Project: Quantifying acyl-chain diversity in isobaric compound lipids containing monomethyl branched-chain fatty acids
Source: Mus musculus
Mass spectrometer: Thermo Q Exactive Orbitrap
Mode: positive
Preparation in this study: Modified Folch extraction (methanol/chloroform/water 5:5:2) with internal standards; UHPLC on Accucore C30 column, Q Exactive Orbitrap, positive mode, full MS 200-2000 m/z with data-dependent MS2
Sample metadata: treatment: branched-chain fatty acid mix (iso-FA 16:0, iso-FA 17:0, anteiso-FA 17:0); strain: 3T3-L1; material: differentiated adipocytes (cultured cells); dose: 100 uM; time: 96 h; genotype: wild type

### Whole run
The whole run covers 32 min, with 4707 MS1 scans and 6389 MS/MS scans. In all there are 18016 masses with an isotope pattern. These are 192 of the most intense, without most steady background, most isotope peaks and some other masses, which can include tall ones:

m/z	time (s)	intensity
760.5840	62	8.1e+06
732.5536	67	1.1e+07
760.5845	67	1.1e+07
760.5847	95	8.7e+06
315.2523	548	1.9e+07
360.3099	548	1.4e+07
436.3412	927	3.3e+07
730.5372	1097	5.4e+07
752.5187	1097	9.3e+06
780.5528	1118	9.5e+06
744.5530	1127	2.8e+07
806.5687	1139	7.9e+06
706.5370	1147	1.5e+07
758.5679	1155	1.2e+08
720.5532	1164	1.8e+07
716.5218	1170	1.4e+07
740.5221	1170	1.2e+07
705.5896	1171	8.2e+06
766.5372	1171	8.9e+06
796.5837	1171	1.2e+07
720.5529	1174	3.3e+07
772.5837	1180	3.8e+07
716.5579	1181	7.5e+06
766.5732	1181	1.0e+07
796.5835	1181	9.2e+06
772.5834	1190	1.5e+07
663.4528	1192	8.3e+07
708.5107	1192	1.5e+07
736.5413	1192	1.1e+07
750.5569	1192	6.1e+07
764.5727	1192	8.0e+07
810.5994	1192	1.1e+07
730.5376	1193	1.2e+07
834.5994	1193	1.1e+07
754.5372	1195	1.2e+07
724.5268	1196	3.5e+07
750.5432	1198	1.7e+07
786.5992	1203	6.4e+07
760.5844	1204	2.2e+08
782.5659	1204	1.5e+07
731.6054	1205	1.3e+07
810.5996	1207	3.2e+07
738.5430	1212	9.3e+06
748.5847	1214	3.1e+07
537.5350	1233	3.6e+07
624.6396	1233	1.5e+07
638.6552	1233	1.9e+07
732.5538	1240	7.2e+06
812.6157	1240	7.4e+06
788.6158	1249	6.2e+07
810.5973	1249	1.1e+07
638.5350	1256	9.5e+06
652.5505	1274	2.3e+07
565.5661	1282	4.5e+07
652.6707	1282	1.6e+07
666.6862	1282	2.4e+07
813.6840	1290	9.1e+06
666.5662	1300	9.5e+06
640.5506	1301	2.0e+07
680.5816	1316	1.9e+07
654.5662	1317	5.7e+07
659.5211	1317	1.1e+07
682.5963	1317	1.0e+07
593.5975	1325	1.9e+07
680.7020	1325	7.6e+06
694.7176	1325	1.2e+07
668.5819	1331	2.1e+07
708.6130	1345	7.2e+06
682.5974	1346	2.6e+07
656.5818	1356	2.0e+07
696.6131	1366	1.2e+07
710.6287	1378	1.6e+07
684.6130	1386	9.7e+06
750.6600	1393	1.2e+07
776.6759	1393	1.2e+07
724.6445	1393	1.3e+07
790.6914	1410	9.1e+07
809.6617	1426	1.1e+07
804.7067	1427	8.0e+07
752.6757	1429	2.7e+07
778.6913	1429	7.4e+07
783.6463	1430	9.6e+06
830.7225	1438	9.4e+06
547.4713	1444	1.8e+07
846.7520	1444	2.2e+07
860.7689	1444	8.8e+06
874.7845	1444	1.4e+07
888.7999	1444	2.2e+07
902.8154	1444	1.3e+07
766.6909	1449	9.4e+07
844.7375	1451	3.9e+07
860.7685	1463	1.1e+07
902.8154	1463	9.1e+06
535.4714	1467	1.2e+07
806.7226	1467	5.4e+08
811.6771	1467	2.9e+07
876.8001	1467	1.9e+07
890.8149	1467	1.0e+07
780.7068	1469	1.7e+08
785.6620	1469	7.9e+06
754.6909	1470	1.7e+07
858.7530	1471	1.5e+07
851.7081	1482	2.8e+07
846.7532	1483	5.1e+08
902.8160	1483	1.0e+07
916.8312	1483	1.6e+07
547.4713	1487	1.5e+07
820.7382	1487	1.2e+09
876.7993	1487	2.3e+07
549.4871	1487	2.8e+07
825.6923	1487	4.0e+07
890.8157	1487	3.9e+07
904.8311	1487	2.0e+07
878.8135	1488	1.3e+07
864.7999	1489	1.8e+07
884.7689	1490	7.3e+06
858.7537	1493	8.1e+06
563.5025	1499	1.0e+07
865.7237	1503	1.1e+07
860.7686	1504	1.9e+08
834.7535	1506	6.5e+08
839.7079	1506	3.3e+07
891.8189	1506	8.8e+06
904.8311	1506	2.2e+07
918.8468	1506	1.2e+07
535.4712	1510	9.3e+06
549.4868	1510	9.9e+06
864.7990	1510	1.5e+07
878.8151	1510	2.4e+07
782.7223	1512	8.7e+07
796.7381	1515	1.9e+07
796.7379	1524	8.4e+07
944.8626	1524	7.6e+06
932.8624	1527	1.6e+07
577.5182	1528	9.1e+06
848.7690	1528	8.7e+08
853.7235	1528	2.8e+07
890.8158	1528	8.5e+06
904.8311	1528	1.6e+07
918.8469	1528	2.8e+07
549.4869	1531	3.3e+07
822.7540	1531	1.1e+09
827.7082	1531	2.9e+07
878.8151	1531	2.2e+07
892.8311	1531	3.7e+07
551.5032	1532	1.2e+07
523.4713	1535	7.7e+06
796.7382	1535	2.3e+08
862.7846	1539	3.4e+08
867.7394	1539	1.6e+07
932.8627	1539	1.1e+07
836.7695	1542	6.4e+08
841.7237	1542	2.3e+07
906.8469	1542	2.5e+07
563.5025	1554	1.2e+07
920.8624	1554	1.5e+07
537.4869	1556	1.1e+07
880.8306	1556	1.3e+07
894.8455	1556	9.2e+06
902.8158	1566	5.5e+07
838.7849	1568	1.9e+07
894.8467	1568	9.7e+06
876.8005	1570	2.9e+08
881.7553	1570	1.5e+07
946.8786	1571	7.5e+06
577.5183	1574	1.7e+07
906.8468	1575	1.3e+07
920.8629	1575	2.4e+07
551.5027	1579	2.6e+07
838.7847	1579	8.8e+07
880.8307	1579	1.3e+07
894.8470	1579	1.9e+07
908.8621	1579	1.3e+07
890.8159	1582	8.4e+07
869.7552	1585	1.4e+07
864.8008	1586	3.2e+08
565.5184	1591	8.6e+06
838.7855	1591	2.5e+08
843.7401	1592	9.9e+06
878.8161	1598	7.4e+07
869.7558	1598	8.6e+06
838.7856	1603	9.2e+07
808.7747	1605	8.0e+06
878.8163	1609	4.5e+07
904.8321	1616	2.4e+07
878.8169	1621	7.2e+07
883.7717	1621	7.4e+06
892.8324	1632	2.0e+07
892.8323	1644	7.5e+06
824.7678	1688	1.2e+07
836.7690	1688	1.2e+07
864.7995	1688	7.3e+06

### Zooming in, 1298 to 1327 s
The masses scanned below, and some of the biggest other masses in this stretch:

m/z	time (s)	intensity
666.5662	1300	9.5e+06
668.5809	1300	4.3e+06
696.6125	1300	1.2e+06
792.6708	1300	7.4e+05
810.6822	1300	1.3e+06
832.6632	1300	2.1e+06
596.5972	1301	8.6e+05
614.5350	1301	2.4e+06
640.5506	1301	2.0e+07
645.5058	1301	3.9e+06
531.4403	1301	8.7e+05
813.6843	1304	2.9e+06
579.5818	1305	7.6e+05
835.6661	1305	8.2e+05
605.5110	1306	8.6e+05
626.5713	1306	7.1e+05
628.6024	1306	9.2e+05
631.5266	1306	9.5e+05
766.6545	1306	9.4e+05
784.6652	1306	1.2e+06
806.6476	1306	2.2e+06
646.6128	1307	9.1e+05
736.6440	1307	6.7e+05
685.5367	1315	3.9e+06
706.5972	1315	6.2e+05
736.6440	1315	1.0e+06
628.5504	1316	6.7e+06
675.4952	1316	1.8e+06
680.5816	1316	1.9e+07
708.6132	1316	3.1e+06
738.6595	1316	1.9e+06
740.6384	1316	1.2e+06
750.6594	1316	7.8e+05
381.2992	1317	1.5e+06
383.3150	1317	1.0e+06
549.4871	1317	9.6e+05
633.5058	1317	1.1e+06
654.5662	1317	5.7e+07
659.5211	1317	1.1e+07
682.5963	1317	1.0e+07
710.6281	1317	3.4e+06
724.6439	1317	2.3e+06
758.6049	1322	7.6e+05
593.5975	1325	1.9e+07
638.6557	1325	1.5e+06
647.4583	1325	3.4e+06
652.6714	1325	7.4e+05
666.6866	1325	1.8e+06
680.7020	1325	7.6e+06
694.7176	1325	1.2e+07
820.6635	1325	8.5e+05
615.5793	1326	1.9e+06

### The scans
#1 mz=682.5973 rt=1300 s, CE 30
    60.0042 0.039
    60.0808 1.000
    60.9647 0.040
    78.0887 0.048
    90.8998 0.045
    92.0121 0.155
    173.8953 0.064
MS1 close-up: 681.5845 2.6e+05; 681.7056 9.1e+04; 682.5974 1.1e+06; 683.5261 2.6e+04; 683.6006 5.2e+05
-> Ion formula probably C41H80NO6+.

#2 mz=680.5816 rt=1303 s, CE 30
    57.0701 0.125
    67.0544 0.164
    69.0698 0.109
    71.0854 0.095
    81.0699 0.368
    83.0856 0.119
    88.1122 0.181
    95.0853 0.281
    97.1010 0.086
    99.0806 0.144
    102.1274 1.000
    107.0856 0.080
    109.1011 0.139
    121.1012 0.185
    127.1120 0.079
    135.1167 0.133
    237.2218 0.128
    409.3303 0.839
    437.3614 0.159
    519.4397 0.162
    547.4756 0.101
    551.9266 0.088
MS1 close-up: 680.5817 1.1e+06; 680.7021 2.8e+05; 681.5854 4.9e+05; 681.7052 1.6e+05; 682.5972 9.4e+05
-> Ion formula C41H78NO6+; adduct and structure open. Class: Glycerolipids.
Peak assignments: 57.0701 = C4H9+ | 67.0544 = C5H7+ | 69.0698 = C5H9+ | 71.0854 = C5H11+ | 81.0699 = C6H9+ | 83.0856 = C6H11+ | 95.0853 = C7H11+ | 97.1010 = C7H13+ | 99.0806 = C6H11O+ | 107.0856 = C8H11+ | 109.1011 = C8H13+ | 121.1012 = C9H13+ | 127.1120 = C8H15O+ | 135.1167 = C10H15+ | 237.2218 = C16H29O+ | 409.3303 = C25H45O4+ | 437.3614 = C27H49O4+ | 519.4397 = C33H59O4+ loss of C8H19NO2

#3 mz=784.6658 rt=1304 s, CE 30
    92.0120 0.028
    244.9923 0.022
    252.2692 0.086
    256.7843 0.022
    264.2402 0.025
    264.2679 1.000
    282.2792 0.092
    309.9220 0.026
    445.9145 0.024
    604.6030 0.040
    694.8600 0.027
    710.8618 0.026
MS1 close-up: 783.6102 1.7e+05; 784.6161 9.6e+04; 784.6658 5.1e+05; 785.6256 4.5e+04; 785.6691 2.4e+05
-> Level 3: HexCer 18:1;O2/22:0 | C46H89NO8 | [M+H]+. Double-bond positions are not determined.
Peak assignments: 264.2679 = C18H34N+ | 282.2792 = C18H36NO+

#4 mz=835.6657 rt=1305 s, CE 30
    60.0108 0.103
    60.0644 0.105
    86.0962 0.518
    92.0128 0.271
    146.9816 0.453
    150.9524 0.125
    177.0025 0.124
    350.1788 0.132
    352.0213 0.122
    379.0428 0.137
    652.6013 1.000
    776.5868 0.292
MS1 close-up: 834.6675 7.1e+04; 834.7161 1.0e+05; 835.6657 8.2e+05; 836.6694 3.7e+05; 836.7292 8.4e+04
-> [M+Na]+ of SM 42:2;O2, C47H93N2O6P.
Peak assignments: 86.0962 = C5H12N+ | 146.9816 = C2H5NaO4P+ | 177.0025 = C2H7N2NaO4P+ | 652.6013 = C44H78NO2+

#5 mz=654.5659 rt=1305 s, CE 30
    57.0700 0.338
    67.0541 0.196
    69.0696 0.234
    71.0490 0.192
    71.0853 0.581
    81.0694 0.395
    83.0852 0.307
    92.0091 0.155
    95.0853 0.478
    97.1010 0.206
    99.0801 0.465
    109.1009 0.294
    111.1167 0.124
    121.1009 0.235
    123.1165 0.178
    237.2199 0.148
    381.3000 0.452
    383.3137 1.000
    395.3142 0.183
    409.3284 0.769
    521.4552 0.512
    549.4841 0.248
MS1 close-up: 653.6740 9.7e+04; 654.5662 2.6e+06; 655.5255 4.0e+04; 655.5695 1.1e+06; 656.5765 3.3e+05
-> Level 3: TG 36:1 | C39H72O6 | [M+NH4]+.
Peak assignments: 57.0700 = C4H9+ | 67.0541 = C5H7+ | 69.0696 = C5H9+ | 71.0490 = C4H7O+ | 71.0853 = C5H11+ | 81.0694 = C6H9+ | 83.0852 = C6H11+ | 95.0853 = C7H11+ | 97.1010 = C7H13+ | 99.0801 = C6H11O+ | 109.1009 = C8H13+ | 111.1167 = C8H15+ | 121.1009 = C9H13+ | 123.1165 = C9H15+ | 237.2199 = C16H29O+ | 381.3000 = C23H41O4+ | 383.3137 = C23H43O4+ | 395.3142 = C24H43O4+ | 521.4552 = C33H61O4+ loss of C6H15NO2

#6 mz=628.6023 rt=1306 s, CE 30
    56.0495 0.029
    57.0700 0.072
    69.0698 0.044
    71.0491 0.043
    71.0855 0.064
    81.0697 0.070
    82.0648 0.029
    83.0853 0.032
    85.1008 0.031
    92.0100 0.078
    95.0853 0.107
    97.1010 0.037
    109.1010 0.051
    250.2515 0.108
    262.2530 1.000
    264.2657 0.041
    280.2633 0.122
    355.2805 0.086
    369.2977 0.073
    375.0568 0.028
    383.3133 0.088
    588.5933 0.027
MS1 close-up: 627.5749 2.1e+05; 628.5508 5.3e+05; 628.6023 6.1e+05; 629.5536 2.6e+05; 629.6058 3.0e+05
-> Likely formula C42H79NO3 ([M+H-H2O]+, ion C42H78NO2+).
Peak assignments: 57.0700 = C4H9+ | 69.0698 = C5H9+ | 71.0491 = C4H7O+ | 71.0855 = C5H11+ | 81.0697 = C6H9+ | 95.0853 = C7H11+ | 109.1010 = C8H13+ | 250.2515 = C17H32N+ | 262.2530 = C18H32N+ | 280.2633 = C18H34NO+

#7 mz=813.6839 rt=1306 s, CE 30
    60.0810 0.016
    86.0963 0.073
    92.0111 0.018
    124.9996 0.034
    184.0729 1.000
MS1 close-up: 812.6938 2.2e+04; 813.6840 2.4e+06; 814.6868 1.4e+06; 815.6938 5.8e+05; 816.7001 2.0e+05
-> Elutes with scan 4, and together they fit one molecule, C47H93N2O6P, as [M+Na]+ there and [M+H]+ here. [M+H]+ of SM 42:2;O2, C47H93N2O6P (rule-based lipid annotation).
Peak assignments: 86.0963 = C5H12N+ | 184.0729 = C5H15NO4P+

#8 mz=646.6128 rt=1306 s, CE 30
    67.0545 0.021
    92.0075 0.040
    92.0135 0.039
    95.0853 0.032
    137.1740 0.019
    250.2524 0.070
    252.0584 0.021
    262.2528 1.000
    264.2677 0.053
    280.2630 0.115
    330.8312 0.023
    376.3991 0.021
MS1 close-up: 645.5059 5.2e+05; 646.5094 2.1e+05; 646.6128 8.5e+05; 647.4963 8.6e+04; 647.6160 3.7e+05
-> Likely formula C42H79NO3 ([M+H]+, ion C42H80NO3+). Class: Fatty Acyls.
Peak assignments: 250.2524 = C17H32N+ | 262.2528 = C18H32N+ | 264.2677 = C18H34N+ | 280.2630 = C18H34NO+

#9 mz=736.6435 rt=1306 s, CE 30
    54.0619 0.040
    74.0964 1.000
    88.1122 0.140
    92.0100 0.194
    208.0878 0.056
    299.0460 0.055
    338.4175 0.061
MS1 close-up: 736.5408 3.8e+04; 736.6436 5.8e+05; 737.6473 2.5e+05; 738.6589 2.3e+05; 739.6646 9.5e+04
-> Ion formula probably C45H86NO6+.
Peak assignments: 74.0964 = C4H12N+ | 88.1122 = C5H14N+

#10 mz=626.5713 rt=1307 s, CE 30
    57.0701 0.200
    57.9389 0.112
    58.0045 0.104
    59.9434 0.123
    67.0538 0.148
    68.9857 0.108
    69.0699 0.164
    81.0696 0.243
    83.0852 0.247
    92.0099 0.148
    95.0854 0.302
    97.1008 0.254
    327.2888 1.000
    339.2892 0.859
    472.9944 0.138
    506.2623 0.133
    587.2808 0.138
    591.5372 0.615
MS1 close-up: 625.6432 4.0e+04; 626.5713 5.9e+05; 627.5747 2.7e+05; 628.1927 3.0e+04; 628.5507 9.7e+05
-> Likely formula C38H72O5 ([M+NH4]+, ion C38H76NO5+). Class: Glycerolipids.
Peak assignments: 57.0701 = C4H9+ | 67.0538 = C5H7+ | 69.0699 = C5H9+ | 81.0696 = C6H9+ | 83.0852 = C6H11+ | 95.0854 = C7H11+ | 97.1008 = C7H13+ | 327.2888 = C20H39O3+ | 339.2892 = C21H39O3+

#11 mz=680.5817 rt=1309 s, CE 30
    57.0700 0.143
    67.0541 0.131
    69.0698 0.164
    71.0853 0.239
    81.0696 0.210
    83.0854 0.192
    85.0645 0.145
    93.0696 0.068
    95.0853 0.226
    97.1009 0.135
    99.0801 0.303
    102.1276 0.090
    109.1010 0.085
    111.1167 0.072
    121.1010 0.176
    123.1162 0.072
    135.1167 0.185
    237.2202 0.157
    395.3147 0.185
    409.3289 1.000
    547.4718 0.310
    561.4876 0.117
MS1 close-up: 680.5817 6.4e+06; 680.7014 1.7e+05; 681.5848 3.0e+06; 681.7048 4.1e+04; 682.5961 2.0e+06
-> [M+NH4]+ of TG 38:2, C41H74O6 (rule-based lipid annotation).
Peak assignments: 57.0700 = C4H9+ | 67.0541 = C5H7+ | 69.0698 = C5H9+ | 71.0853 = C5H11+ | 81.0696 = C6H9+ | 83.0854 = C6H11+ | 85.0645 = C5H9O+ | 93.0696 = C7H9+ | 95.0853 = C7H11+ | 97.1009 = C7H13+ | 99.0801 = C6H11O+ | 102.1276 = C6H16N+ | 109.1010 = C8H13+ | 111.1167 = C8H15+ | 121.1010 = C9H13+ | 123.1162 = C9H15+ | 135.1167 = C10H15+ | 237.2202 = C16H29O+ | 395.3147 = C24H43O4+ | 547.4718 = C35H63O4+ loss of C6H15NO2 | 561.4876 = C36H65O4+ loss of C5H13NO2

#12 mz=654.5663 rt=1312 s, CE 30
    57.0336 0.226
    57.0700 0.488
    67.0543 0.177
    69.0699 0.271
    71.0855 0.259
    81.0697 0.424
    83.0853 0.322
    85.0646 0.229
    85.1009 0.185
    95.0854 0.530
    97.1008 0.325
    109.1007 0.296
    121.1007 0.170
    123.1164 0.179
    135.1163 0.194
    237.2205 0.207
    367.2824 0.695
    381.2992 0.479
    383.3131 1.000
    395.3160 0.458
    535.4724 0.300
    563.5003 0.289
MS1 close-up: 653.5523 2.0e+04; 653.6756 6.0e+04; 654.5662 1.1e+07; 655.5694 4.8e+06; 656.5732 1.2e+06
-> [M+NH4]+ of TG 36:1, C39H72O6 (rule-based lipid annotation).
Peak assignments: 57.0336 = C3H5O+ | 57.0700 = C4H9+ | 67.0543 = C5H7+ | 69.0699 = C5H9+ | 71.0855 = C5H11+ | 81.0697 = C6H9+ | 83.0853 = C6H11+ | 85.0646 = C5H9O+ | 85.1009 = C6H13+ | 95.0854 = C7H11+ | 97.1008 = C7H13+ | 109.1007 = C8H13+ | 121.1007 = C9H13+ | 123.1164 = C9H15+ | 135.1163 = C10H15+ | 237.2205 = C16H29O+ | 367.2824 = C22H39O4+ | 381.2992 = C23H41O4+ | 535.4724 = C34H63O4+ loss of C5H13NO2 | 563.5003 = C36H67O4+ loss of C3H9NO2

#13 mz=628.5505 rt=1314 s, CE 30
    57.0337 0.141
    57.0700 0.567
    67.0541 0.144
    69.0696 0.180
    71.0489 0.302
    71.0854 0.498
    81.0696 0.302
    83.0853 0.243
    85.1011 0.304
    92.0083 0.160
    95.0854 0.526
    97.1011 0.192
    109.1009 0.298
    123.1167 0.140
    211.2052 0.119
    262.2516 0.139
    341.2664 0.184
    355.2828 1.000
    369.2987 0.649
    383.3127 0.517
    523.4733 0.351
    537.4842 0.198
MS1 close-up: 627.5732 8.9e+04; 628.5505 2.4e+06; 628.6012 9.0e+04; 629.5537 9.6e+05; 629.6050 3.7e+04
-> Ion formula C37H74NO6+; adduct and structure open. Class: Glycerolipids.
Peak assignments: 57.0337 = C3H5O+ | 57.0700 = C4H9+ | 67.0541 = C5H7+ | 69.0696 = C5H9+ | 71.0489 = C4H7O+ | 71.0854 = C5H11+ | 81.0696 = C6H9+ | 83.0853 = C6H11+ | 85.1011 = C6H13+ | 95.0854 = C7H11+ | 97.1011 = C7H13+ | 109.1009 = C8H13+ | 123.1167 = C9H15+ | 211.2052 = C14H27O+ | 262.2516 = C18H32N+ | 355.2828 = C21H39O4+ | 369.2987 = C22H41O4+ | 523.4733 = C36H61NO+•

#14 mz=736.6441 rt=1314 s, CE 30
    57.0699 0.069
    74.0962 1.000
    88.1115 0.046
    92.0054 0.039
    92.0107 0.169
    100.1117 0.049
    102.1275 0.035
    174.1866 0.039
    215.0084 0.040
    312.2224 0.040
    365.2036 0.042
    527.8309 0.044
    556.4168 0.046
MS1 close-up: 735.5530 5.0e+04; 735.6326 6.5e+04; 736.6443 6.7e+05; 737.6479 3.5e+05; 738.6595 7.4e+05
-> Ion formula probably C45H86NO6+.
Peak assignments: 57.0699 = C4H9+ | 74.0962 = C4H12N+ | 88.1115 = C5H14N+ | 100.1117 = C6H14N+

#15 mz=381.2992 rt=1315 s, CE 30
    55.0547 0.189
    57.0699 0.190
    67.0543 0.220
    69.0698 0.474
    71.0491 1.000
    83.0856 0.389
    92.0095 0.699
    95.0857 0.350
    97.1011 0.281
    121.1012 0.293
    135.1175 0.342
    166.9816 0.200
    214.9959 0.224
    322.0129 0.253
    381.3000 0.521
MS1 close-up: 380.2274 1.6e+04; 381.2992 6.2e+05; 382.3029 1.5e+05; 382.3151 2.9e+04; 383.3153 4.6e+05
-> Elutes with scan 5, whose fragments include this mass, so it may be a piece formed before the scan. From this scan alone: Ion formula C23H41O4+; adduct and structure open. May be an in-source fragment.
Peak assignments: 55.0547 = C4H7+ | 57.0699 = C4H9+ | 67.0543 = C5H7+ | 69.0698 = C5H9+ | 71.0491 = C4H7O+ | 83.0856 = C6H11+ | 95.0857 = C7H11+ | 97.1011 = C7H13+ | 121.1012 = C9H13+ | 135.1175 = C10H15+ | 381.3000 = precursor

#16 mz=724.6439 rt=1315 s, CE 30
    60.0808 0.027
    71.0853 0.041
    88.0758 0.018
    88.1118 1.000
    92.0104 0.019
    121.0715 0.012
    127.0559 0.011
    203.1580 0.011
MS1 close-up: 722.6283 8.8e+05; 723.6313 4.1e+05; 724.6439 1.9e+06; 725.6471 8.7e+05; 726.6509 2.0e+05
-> The ion is best explained as C44H86NO6+.
Peak assignments: 71.0853 = C5H11+

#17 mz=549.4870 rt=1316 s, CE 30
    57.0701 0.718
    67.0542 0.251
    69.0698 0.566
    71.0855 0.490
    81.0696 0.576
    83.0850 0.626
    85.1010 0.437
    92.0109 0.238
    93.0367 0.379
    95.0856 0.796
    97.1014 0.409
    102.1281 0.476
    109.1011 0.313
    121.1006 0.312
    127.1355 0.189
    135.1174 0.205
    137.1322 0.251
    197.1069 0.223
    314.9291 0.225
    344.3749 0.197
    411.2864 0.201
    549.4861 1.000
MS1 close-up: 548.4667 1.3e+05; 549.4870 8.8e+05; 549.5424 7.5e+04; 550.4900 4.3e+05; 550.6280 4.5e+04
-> Likely formula C35H66O5 ([M+H-H2O]+, ion C35H65O4+). Class: Glycerolipids.
Peak assignments: 57.0701 = C4H9+ | 67.0542 = C5H7+ | 69.0698 = C5H9+ | 71.0855 = C5H11+ | 81.0696 = C6H9+ | 83.0850 = C6H11+ | 85.1010 = C6H13+ | 95.0856 = C7H11+ | 97.1014 = C7H13+ | 109.1011 = C8H13+ | 121.1006 = C9H13+ | 135.1174 = C10H15+ | 137.1322 = C10H17+ | 549.4861 = precursor

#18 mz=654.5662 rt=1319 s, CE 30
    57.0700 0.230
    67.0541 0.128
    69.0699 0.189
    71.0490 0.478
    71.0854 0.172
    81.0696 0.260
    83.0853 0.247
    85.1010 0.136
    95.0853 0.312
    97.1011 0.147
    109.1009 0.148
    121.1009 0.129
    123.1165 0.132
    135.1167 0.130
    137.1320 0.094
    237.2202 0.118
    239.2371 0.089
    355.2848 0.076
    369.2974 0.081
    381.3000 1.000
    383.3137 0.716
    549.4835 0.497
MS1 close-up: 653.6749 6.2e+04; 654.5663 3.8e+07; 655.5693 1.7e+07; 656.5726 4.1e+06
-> Likely formula C39H72O6 ([M+NH4]+, ion C39H76NO6+). Class: Glycerolipids.
Peak assignments: 57.0700 = C4H9+ | 67.0541 = C5H7+ | 69.0699 = C5H9+ | 71.0490 = C4H7O+ | 71.0854 = C5H11+ | 81.0696 = C6H9+ | 83.0853 = C6H11+ | 85.1010 = C6H13+ | 95.0853 = C7H11+ | 97.1011 = C7H13+ | 109.1009 = C8H13+ | 121.1009 = C9H13+ | 123.1165 = C9H15+ | 135.1167 = C10H15+ | 137.1320 = C10H17+ | 237.2202 = C16H29O+ | 239.2371 = C16H31O+ | 381.3000 = C23H41O4+ | 383.3137 = C23H43O4+

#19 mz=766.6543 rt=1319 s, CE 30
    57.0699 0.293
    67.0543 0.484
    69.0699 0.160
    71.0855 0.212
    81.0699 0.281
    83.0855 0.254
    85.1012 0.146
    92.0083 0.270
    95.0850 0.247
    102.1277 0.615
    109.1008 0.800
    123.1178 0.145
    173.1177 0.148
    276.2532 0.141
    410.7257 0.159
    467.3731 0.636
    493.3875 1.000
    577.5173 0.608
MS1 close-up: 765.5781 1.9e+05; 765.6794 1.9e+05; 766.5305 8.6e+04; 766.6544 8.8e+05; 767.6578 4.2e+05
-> Ion formula C46H88NO7+; adduct and structure open. Class: Glycerolipids.
Peak assignments: 57.0699 = C4H9+ | 67.0543 = C5H7+ | 69.0699 = C5H9+ | 71.0855 = C5H11+ | 81.0699 = C6H9+ | 83.0855 = C6H11+ | 85.1012 = C6H13+ | 95.0850 = C7H11+ | 109.1008 = C8H13+ | 173.1177 = C9H17O3+ | 276.2532 = C15H34NO3+ | 467.3731 = C28H51O5+ | 493.3875 = C30H53O5+ | 577.5173 = C37H69O4+ loss of C9H19NO3

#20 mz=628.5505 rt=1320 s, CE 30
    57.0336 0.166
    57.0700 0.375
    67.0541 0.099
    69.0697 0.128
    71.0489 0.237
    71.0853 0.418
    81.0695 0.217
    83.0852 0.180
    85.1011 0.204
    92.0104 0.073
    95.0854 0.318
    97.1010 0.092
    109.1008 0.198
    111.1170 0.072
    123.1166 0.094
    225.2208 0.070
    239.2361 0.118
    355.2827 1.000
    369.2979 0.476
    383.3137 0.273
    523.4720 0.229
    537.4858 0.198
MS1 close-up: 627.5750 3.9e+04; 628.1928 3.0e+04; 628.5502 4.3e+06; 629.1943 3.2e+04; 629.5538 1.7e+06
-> Likely formula C37H70O6 ([M+NH4]+, ion C37H74NO6+). Class: Glycerolipids.
Peak assignments: 57.0336 = C3H5O+ | 57.0700 = C4H9+ | 67.0541 = C5H7+ | 69.0697 = C5H9+ | 71.0489 = C4H7O+ | 71.0853 = C5H11+ | 81.0695 = C6H9+ | 83.0852 = C6H11+ | 85.1011 = C6H13+ | 95.0854 = C7H11+ | 97.1010 = C7H13+ | 109.1008 = C8H13+ | 111.1170 = C8H15+ | 123.1166 = C9H15+ | 225.2208 = C15H29O+ | 239.2361 = C16H31O+ | 355.2827 = C21H39O4+ | 383.3137 = C23H43O4+ | 523.4720 = C33H63O4+ loss of C4H11NO2 | 537.4858 = C34H65O4+ loss of C3H9NO2

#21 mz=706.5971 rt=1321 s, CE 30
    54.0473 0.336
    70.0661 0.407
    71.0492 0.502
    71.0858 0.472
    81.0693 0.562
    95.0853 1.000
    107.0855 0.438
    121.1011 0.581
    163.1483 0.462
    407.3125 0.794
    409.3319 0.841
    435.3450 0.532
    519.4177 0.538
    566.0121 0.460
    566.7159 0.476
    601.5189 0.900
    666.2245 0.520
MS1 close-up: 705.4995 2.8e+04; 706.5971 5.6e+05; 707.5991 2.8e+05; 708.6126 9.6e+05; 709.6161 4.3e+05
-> Likely formula C43H76O6 ([M+NH4]+, ion C43H80NO6+). Class: Glycerolipids.
Peak assignments: 71.0492 = C4H7O+ | 71.0858 = C5H11+ | 81.0693 = C6H9+ | 95.0853 = C7H11+ | 107.0855 = C8H11+ | 121.1011 = C9H13+ | 163.1483 = C12H19+ | 435.3450 = C27H47O4+ | 601.5189 = C39H69O4+ loss of C4H11NO2

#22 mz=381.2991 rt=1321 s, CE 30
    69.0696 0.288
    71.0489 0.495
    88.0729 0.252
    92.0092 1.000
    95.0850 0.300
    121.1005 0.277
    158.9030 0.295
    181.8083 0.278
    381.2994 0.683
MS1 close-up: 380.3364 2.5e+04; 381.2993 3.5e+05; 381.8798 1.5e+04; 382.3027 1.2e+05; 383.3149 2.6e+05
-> This mass peaks at the same time as that of scan 5, whose fragments include this mass, so it may be a piece broken off in the ion source. From this scan alone: Ion formula C23H41O4+; adduct and structure open. May be an in-source fragment.
Peak assignments: 69.0696 = C5H9+ | 71.0489 = C4H7O+ | 95.0850 = C7H11+ | 121.1005 = C9H13+ | 381.2994 = precursor

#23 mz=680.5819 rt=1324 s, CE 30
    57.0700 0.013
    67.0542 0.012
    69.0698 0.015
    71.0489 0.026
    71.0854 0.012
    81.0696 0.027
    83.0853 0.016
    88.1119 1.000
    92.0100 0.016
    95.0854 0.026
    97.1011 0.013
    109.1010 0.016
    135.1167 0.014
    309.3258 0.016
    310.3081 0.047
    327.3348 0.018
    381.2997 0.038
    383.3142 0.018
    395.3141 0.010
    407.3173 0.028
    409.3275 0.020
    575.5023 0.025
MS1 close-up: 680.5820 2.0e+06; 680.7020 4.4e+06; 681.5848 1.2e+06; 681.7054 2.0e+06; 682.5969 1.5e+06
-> Ion formula C41H78NO6+; adduct and structure open. Class: Glycerolipids.

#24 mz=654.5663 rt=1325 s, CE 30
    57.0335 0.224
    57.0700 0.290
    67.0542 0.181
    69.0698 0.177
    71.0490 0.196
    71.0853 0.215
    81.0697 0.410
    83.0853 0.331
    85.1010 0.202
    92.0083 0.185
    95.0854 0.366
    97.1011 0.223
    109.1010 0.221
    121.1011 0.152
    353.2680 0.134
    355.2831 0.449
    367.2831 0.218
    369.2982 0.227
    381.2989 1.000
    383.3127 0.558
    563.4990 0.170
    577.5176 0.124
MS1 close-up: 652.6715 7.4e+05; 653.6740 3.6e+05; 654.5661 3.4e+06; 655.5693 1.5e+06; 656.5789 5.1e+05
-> Likely formula C39H72O6 ([M+NH4]+, ion C39H76NO6+). Class: Glycerolipids.
Peak assignments: 57.0335 = C3H5O+ | 57.0700 = C4H9+ | 67.0542 = C5H7+ | 69.0698 = C5H9+ | 71.0490 = C4H7O+ | 71.0853 = C5H11+ | 81.0697 = C6H9+ | 83.0853 = C6H11+ | 85.1010 = C6H13+ | 95.0854 = C7H11+ | 97.1011 = C7H13+ | 109.1010 = C8H13+ | 121.1011 = C9H13+ | 353.2680 = C21H37O4+ | 355.2831 = C21H39O4+ | 367.2831 = C22H39O4+ | 369.2982 = C22H41O4+ | 381.2989 = C23H41O4+ | 577.5176 = C37H69O4+ loss of C2H7NO2

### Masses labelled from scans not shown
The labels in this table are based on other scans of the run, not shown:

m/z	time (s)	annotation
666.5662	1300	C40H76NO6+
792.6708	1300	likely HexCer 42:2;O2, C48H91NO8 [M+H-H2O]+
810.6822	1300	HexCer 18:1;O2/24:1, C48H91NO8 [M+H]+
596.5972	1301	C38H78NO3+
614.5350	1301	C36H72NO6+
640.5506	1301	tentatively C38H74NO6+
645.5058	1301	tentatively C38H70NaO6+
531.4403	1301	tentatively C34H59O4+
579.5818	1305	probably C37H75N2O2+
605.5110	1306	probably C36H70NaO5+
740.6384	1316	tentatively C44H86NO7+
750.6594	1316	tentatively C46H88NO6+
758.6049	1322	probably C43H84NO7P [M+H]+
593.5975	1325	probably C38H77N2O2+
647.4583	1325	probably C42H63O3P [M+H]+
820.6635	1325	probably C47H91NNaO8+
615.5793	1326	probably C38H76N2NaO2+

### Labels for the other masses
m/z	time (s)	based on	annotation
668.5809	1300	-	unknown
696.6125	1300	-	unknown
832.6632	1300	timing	probably [M+Na]+ of the molecule that gives 810.6822 (HexCer 18:1;O2/24:1)
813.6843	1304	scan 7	SM 42:2;O2, C47H93N2O6P [M+H]+
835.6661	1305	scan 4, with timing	probably [M+Na]+ of the molecule that gives 813.6843 (SM 42:2;O2)
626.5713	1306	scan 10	probably C38H72O5 [M+NH4]+
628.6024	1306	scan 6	probably C42H79NO3 [M+H-H2O]+
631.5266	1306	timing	probably [M+Na]+ of the molecule that gives 626.5713 (C38H72O5)
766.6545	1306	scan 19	C46H88NO7+
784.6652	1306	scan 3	HexCer 18:1;O2/22:0, C46H89NO8 [M+H]+
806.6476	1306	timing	probably [M+Na]+ of the molecule that gives 784.6652 (HexCer 18:1;O2/22:0)
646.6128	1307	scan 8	probably C42H79NO3 [M+H]+
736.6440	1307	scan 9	tentatively C45H86NO6+
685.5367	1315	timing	probably [M+Na]+ of the molecule that gives 680.5816 (TG 38:2)
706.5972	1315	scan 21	probably C43H76O6 [M+NH4]+
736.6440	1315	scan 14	tentatively C45H86NO6+
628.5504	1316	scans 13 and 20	probably C37H70O6 [M+NH4]+
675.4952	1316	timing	probably [M+K]+ of the molecule that gives 654.5662 (TG 36:1)
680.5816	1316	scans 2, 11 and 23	TG 38:2, C41H74O6 [M+NH4]+
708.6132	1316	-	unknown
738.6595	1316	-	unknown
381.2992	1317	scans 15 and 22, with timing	C23H41O4+, probably an in-source fragment of the molecule that gives 654.5662 (TG 36:1)
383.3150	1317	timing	probably an in-source fragment of the molecule that gives 654.5662 (TG 36:1)
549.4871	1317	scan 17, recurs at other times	probably C35H66O5 [M+H-H2O]+ (perhaps background, or a peak's tail)
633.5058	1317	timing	probably [M+Na]+ of the molecule that gives 628.5504 (C37H70O6)
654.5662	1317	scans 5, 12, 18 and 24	TG 36:1, C39H72O6 [M+NH4]+
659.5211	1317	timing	probably [M+Na]+ of the molecule that gives 654.5662 (TG 36:1)
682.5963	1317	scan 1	tentatively C41H80NO6+
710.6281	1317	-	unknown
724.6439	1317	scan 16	C44H86NO6+
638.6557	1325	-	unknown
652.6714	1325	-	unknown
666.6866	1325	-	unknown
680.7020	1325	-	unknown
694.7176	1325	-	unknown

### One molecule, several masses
- At 1300 s, 2 masses probably come from one molecule, HexCer 18:1;O2/24:1 (C48H91NO8): 810.6822 [M+H]+ and 832.6632 [M+Na]+.
- At 1304 s, 2 masses probably come from one molecule, SM 42:2;O2 (C47H93N2O6P): 813.6843 [M+H]+ and 835.6661 [M+Na]+.
- At 1306 s, 2 masses probably come from one molecule, HexCer 18:1;O2/22:0 (C46H89NO8): 784.6652 [M+H]+ and 806.6476 [M+Na]+.
- At 1306 s, 2 masses probably come from one molecule, C38H72O5: 626.5713 [M+NH4]+ and 631.5266 [M+Na]+.
- At 1316 s, 2 masses probably come from one molecule, TG 38:2 (C41H74O6): 680.5816 [M+NH4]+ and 685.5367 [M+Na]+.
- At 1316 s, 2 masses probably come from one molecule, C37H70O6: 628.5504 [M+NH4]+ and 633.5058 [M+Na]+.
- At 1317 s, 5 masses probably come from one molecule, TG 36:1 (C39H72O6): 654.5662 [M+NH4]+, 659.5211 [M+Na]+, 675.4952 [M+K]+, 381.2992 fragment and 383.3150 fragment.